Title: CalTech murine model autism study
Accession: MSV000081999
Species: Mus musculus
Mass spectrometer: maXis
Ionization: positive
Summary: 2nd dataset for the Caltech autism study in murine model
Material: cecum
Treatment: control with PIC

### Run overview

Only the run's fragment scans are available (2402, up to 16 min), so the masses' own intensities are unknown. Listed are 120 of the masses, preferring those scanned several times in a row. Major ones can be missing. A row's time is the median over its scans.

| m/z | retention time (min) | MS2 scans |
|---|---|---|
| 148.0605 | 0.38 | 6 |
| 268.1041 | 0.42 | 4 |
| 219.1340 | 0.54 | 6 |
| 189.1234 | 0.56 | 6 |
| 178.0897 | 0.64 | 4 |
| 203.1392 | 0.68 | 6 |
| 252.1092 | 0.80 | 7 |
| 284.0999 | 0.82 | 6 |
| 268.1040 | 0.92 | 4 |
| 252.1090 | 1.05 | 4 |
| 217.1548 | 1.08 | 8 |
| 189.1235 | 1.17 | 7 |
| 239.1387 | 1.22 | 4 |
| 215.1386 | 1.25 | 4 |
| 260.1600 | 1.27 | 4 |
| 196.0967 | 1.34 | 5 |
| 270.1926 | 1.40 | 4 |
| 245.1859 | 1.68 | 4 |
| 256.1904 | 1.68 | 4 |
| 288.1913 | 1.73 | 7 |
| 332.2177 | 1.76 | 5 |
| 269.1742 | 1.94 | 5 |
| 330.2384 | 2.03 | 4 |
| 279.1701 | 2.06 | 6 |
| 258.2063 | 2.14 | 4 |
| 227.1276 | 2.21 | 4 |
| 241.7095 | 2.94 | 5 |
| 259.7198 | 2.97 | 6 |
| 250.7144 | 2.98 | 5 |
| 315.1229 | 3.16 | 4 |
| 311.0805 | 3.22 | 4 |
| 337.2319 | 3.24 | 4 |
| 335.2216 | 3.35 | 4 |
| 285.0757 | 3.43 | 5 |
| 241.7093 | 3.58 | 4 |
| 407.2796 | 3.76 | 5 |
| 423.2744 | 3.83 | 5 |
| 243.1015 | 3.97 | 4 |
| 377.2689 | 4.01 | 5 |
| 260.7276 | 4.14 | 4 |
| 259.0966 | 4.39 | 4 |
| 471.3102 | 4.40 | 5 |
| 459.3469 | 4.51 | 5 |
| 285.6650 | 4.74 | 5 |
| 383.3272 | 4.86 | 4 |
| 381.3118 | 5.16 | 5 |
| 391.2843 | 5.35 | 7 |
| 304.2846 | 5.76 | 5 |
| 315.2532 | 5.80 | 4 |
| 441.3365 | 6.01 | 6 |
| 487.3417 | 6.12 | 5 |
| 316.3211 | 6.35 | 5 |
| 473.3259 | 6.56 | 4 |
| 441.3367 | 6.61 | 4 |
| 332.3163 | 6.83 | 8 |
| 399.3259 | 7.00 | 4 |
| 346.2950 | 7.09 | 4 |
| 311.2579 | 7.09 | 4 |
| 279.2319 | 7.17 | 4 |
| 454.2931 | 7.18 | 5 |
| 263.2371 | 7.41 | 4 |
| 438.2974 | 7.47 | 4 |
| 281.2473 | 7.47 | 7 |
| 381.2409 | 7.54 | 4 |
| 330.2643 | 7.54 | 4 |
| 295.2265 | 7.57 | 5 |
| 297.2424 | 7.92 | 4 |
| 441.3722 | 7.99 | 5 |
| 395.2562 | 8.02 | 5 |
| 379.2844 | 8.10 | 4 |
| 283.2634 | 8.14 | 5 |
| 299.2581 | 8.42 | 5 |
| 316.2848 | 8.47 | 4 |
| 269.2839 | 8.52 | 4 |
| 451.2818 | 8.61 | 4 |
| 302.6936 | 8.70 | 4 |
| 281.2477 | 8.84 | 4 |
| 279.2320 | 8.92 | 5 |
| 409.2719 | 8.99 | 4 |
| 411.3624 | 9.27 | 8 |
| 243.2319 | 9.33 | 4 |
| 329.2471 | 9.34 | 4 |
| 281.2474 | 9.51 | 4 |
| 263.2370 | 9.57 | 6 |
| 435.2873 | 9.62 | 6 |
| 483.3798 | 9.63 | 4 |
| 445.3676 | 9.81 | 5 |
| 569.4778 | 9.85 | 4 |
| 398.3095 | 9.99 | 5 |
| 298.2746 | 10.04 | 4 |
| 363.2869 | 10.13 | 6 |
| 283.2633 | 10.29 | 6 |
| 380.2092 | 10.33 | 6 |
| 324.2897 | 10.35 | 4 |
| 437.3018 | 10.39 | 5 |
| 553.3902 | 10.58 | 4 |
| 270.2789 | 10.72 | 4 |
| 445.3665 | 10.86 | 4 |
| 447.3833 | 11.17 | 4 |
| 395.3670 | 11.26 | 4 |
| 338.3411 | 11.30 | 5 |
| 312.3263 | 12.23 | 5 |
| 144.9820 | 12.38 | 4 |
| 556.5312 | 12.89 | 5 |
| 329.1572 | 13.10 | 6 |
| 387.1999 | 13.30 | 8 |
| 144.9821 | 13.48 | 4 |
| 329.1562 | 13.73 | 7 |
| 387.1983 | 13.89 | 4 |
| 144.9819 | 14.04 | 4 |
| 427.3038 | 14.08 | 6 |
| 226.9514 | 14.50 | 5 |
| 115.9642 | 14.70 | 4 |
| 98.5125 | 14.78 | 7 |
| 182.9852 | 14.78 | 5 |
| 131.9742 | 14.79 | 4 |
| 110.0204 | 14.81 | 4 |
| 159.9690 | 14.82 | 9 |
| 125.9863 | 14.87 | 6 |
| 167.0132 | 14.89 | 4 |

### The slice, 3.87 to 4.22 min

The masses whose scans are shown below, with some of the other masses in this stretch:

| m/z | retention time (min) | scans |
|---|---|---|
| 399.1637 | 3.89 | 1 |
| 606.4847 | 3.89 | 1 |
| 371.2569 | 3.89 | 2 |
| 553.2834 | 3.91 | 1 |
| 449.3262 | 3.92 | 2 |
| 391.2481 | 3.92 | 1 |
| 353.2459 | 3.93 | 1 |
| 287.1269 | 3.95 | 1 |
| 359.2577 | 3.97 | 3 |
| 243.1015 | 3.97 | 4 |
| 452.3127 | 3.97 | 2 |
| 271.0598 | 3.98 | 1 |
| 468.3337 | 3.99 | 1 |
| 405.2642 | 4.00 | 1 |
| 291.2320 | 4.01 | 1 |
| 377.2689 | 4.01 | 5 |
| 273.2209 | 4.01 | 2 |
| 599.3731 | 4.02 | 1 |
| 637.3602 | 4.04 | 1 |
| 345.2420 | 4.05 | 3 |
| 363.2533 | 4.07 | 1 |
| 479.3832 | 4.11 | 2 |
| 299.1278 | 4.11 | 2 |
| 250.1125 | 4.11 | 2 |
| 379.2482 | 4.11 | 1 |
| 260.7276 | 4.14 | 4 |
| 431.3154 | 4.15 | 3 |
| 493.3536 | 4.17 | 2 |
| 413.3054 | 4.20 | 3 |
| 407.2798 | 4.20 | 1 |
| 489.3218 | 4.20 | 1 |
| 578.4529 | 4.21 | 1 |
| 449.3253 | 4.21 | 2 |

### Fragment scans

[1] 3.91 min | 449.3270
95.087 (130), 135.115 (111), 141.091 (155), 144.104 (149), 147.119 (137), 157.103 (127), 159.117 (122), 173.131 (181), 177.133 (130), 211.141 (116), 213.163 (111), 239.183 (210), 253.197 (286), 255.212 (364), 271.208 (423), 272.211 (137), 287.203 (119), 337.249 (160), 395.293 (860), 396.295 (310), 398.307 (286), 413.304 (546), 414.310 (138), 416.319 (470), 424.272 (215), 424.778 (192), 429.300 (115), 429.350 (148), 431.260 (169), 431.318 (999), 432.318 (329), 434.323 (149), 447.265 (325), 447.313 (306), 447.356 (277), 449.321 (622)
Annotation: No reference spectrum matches. No confident formula. Precursor loses H2O to 431.318, 2 H2O to 413.304, 3 H2O to 395.293. Small ions: 159.117 C12H15+, 95.087 C7H11+.

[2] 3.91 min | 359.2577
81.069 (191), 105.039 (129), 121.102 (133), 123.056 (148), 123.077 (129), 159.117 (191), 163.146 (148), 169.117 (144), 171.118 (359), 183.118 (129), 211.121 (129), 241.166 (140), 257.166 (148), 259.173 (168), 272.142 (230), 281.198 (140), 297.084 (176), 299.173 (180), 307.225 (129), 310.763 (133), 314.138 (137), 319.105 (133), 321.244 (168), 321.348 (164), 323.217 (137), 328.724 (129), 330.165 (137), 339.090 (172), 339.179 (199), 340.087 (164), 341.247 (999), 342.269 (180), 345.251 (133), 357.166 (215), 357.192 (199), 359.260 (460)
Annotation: Ion formula C23H35O3+; adduct and structure open. Some main peaks are unassigned, so the spectrum may be mixed.

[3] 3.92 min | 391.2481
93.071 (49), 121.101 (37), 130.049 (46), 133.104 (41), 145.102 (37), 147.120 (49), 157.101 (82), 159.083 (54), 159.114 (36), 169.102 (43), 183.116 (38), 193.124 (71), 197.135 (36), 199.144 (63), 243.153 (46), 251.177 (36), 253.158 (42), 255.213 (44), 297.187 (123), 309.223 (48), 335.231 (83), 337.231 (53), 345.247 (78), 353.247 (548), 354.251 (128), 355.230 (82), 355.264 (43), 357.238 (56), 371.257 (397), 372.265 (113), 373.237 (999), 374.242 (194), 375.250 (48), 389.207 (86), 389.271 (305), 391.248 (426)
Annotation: Best ion formula, uncertain: C23H35O5+.

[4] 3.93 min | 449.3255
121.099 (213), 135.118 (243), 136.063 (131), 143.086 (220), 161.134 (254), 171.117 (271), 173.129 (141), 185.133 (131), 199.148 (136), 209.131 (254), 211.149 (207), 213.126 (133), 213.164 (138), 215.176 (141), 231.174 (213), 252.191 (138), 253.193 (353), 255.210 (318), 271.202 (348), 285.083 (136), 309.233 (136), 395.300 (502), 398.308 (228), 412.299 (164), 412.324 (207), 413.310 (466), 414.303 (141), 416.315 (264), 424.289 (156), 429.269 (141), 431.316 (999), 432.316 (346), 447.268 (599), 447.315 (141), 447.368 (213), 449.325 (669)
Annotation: Ion formula C27H45O5+; adduct and structure open.

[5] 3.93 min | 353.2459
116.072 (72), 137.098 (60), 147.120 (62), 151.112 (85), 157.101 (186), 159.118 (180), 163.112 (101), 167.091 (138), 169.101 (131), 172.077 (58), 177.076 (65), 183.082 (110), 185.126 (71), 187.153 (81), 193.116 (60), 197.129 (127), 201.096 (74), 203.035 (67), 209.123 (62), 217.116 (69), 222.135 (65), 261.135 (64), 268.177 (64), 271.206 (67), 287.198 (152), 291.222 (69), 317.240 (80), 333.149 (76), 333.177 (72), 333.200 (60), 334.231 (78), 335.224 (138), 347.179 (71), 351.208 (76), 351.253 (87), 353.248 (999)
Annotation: Best ion formula, uncertain: C24H33O2+. Possibly formed in the source.

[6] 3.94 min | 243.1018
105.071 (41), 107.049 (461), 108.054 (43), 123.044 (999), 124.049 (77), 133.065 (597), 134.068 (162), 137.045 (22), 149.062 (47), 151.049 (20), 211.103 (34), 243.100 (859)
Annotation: Ion C15H15O3+, likely [M+H]+ of C15H14O3; structure open. A better scan would help confirm this.
Fragment ions:
  105.071: C8H9+
  107.049: C7H7O+
  123.044: C7H7O2+
  133.065: C9H9O+
  243.100: C15H15O3+ (precursor)
Ranked candidates for C15H14O3 [M+H]+:
  Equol, Oc1ccc(C2COc3cc(O)ccc3C2)cc1 (31%)
  3-(3-hydroxyphenyl)-3,4-dihydro-2H-1-benzopyran-7-ol, Oc1cccc(C2COc3cc(O)ccc3C2)c1 (4%)
  other (65%)

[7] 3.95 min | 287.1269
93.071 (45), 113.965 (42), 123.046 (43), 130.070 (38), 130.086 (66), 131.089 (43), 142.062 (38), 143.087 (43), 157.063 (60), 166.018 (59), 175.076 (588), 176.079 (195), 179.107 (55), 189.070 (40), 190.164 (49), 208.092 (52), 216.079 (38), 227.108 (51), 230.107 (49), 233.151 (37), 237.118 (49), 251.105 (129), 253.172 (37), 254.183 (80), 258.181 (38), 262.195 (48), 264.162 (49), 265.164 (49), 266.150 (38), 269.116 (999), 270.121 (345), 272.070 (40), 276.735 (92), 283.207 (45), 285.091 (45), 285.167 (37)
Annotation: Ion C17H19O4+, likely [M+H]+ of C17H18O4; structure open.
Fragment ions:
  93.071: C7H9+
  143.087: C11H11+
  175.076: C11H11O2+
  179.107: C11H15O2+
  189.070: C15H9+
  227.108: C15H15O2+
  251.105: C17H15O2+
  269.116: C17H17O3+

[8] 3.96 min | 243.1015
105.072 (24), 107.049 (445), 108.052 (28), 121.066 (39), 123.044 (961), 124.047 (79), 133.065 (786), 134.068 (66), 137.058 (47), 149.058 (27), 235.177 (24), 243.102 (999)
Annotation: [M+H]+, C15H14O3, Oc1ccc(C2COc3cc(O)ccc3C2)cc1, Equol [level 2].
Fragment ions:
  107.049: C7H7O+ hydroxybenzyl
  123.044: C7H7O2+
  133.065: C9H9O+
  243.102: C15H15O3+ (precursor)

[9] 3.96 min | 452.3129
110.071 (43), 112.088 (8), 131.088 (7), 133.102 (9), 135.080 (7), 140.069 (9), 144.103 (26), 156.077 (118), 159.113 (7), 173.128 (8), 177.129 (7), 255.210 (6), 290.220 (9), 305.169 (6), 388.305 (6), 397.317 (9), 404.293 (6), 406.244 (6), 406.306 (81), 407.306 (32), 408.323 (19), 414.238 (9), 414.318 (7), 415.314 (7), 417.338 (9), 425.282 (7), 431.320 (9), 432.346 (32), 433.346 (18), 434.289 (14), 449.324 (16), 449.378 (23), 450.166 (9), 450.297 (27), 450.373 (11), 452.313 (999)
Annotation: Ion C24H42N3O5+, likely [M+H]+ of C24H41N3O5; structure open. A better scan would help confirm this.
Fragment ions:
  110.071: C5H8N3+
  133.102: C10H13+
  135.080: C9H11O+
  144.103: C7H14NO2+
  156.077: C6H10N3O2+
  159.113: C7H15N2O2+
  173.128: C8H17N2O2+
  177.129: C12H17O+
  255.210: C19H27+
  404.293: C23H38N3O3+
  406.306: C23H40N3O3+
  408.323: C23H42N3O3+
  452.313: C24H42N3O5+ (precursor)
Ranked candidates for C24H41N3O5 [M+H]+:
  O=C(O)CCCCCCCCCCCCCCCCC(=O)NC(Cc1cnc[nH]1)C(=O)O (in silico) (13%)
  other (87%)

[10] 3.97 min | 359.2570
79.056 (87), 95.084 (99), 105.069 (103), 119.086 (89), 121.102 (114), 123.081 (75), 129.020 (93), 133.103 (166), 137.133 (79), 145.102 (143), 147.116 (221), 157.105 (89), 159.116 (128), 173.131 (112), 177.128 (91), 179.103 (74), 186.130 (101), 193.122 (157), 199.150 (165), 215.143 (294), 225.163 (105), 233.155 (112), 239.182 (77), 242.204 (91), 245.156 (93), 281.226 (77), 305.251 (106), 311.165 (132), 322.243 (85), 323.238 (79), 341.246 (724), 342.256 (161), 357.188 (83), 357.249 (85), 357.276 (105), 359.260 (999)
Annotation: Ion formula C23H35O3+; adduct and structure open.
Fragment ions:
  105.069: C8H9+
  119.086: C9H11+
  121.102: C9H13+
  123.081: C8H11O+
  137.133: C10H17+
  145.102: C11H13+
  147.116: C11H15+
  159.116: C12H15+
  173.131: C13H17+
  177.128: C12H17O+
  193.122: C12H17O2+
  215.143: C15H19O+
  225.163: C17H21+
  233.155: C15H21O2+
  281.226: C21H29+
  323.238: C23H31O+
  341.246: C23H33O2+
  359.260: C23H35O3+ (precursor)

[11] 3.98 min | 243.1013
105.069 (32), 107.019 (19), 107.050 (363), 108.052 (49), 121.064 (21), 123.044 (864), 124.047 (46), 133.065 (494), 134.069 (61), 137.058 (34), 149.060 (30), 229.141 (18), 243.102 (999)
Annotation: C15H14O3, seen as [M+H]+. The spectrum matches Equol, Oc1ccc(C2COc3cc(O)ccc3C2)cc1 (MSI level 2).
Fragment ions:
  105.069: C8H9+
  107.050: C7H7O+ hydroxybenzyl
  121.064: C8H9O+
  123.044: C7H7O2+
  133.065: C9H9O+
  149.060: C9H9O2+ from *C1COc2cc(O)ccc2C1
  243.102: C15H15O3+ (precursor)

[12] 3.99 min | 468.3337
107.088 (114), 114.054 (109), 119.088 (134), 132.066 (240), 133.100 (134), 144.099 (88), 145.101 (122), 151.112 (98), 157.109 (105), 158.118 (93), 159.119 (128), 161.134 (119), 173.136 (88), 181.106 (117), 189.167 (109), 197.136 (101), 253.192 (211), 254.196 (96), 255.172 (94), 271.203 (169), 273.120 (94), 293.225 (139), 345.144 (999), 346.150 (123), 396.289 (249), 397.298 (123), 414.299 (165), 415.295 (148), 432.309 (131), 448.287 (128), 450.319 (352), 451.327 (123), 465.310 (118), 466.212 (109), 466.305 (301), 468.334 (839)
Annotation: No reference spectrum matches. No confident formula. Small ions: 145.101 C11H13+, 132.066 C5H10NO3+.

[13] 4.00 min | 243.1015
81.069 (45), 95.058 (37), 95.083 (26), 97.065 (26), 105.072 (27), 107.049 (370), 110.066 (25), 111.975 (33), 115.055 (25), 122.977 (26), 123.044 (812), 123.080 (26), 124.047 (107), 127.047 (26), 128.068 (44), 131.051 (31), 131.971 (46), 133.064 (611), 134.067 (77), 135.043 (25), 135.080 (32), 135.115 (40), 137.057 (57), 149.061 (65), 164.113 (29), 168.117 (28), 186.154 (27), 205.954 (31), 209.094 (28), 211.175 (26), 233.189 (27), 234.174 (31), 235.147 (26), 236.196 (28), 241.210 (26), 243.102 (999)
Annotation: Ion C15H15O3+, likely [M+H]+ of C15H14O3; structure open. A better scan would help confirm this.
Fragment ions:
  81.069: C6H9+
  107.049: C7H7O+
  123.044: C7H7O2+
  133.064: C9H9O+
  243.102: C15H15O3+ (precursor)
Ranked candidates for C15H14O3 [M+H]+:
  Equol, Oc1ccc(C2COc3cc(O)ccc3C2)cc1 (31%)
  3-(3-hydroxyphenyl)-3,4-dihydro-2H-1-benzopyran-7-ol, Oc1cccc(C2COc3cc(O)ccc3C2)c1 (4%)
  other (65%)

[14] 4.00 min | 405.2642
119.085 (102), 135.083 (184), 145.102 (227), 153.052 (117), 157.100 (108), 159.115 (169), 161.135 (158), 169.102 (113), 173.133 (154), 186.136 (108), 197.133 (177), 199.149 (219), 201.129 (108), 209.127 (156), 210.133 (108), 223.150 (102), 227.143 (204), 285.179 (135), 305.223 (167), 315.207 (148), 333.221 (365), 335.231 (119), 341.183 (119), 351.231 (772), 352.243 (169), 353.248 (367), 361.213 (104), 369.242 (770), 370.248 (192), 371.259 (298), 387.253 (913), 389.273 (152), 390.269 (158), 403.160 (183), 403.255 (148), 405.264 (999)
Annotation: Ion C24H37O5+, likely [M+H]+ of C24H36O5; structure open. Class: Steroids and steroid derivatives.
Fragment ions:
  119.085: C9H11+
  145.102: C11H13+
  169.102: C13H13+
  173.133: C13H17+
  197.133: C15H17+
  199.149: C15H19+
  227.143: C16H19O+
  333.221: C24H29O+
  351.231: C24H31O2+
  369.242: C24H33O3+
  387.253: C24H35O4+
  405.264: C24H37O5+ (precursor)
Ranked candidates for C24H36O5 [M+H]+:
  12alpha-hydroxy-3,7-diketocholanic acid, CC(CCC(=O)O)C1CCC2C3C(=O)CC4CC(=O)CCC4(C)C3CC(O)C12C (5%)
  6,7-diketolithocholic acid, CC(CCC(=O)O)C1CCC2C3C(=O)C(=O)C4CC(O)CCC4(C)C3CCC12C (4%)
  2beta,3beta-Dihydroxy-6-oxo-5alpha-chol-7-en-24-oic acid, CC(CCC(=O)O)C1CCC2C3=CC(=O)C4CC(O)C(O)CC4(C)C3CCC21C (4%)
  3alpha-Hydroxy-1,7-dioxo-5beta-cholan-24-oic Acid, CC(CCC(=O)O)C1CCC2C3C(=O)CC4CC(O)CC(=O)C4(C)C3CCC12C (4%)
  3alpha,12alpha-Dihydroxy-6-oxo-5beta-chol-7-en-24-oic Acid, CC(CCC(=O)O)C1CCC2C3=CC(=O)C4CC(O)CCC4(C)C3CC(O)C21C (4%)
  other (79%)

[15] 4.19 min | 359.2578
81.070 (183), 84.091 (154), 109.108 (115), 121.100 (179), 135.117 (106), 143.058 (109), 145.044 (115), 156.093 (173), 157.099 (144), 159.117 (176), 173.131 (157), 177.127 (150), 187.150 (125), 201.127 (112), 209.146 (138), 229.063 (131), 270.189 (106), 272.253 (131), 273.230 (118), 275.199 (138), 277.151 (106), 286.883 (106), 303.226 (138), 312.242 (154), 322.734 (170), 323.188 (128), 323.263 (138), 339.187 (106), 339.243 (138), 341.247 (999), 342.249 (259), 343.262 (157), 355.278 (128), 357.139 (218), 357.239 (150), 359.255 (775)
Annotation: Ion formula C23H35O3+; adduct and structure open.

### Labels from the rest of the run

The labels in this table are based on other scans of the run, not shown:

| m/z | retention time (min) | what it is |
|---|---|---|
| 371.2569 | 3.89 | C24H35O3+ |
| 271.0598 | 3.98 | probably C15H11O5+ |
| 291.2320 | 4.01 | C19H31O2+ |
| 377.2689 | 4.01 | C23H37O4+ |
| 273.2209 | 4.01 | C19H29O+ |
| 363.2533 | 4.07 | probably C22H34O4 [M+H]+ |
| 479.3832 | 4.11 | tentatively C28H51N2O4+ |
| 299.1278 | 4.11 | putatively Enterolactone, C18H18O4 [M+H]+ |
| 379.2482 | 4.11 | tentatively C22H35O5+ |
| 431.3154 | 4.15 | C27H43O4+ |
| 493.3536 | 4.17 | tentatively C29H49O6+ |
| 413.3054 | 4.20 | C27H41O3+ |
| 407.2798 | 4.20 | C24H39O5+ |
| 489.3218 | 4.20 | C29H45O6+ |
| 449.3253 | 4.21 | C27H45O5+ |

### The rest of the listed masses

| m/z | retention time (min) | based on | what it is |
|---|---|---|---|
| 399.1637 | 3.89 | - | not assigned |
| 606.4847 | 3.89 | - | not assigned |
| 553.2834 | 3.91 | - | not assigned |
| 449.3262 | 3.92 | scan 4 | probably C27H45O5+ |
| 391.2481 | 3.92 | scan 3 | tentatively C23H35O5+ |
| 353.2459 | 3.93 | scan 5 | tentatively C24H33O2+ |
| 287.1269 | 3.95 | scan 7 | probably C17H18O4 [M+H]+ |
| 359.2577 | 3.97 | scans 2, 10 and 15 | probably C23H35O3+ (the spectrum may be mixed) |
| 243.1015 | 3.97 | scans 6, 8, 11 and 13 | putatively Equol, C15H14O3 [M+H]+ |
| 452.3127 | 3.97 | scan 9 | probably C24H41N3O5 [M+H]+ |
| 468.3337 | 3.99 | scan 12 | not assigned |
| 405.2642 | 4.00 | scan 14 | probably C24H36O5 [M+H]+ |
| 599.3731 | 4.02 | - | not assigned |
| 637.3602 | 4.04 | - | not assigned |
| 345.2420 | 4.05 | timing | probably [M+H-H2O]+ of the molecule that gives 363.2533 (C22H34O4) |
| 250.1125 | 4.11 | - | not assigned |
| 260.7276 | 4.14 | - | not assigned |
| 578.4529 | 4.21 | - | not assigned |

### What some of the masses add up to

- At 4.07 min, 2 masses probably come from one molecule, C22H34O4: 363.2533 [M+H]+ and 345.2420 [M+H-H2O]+.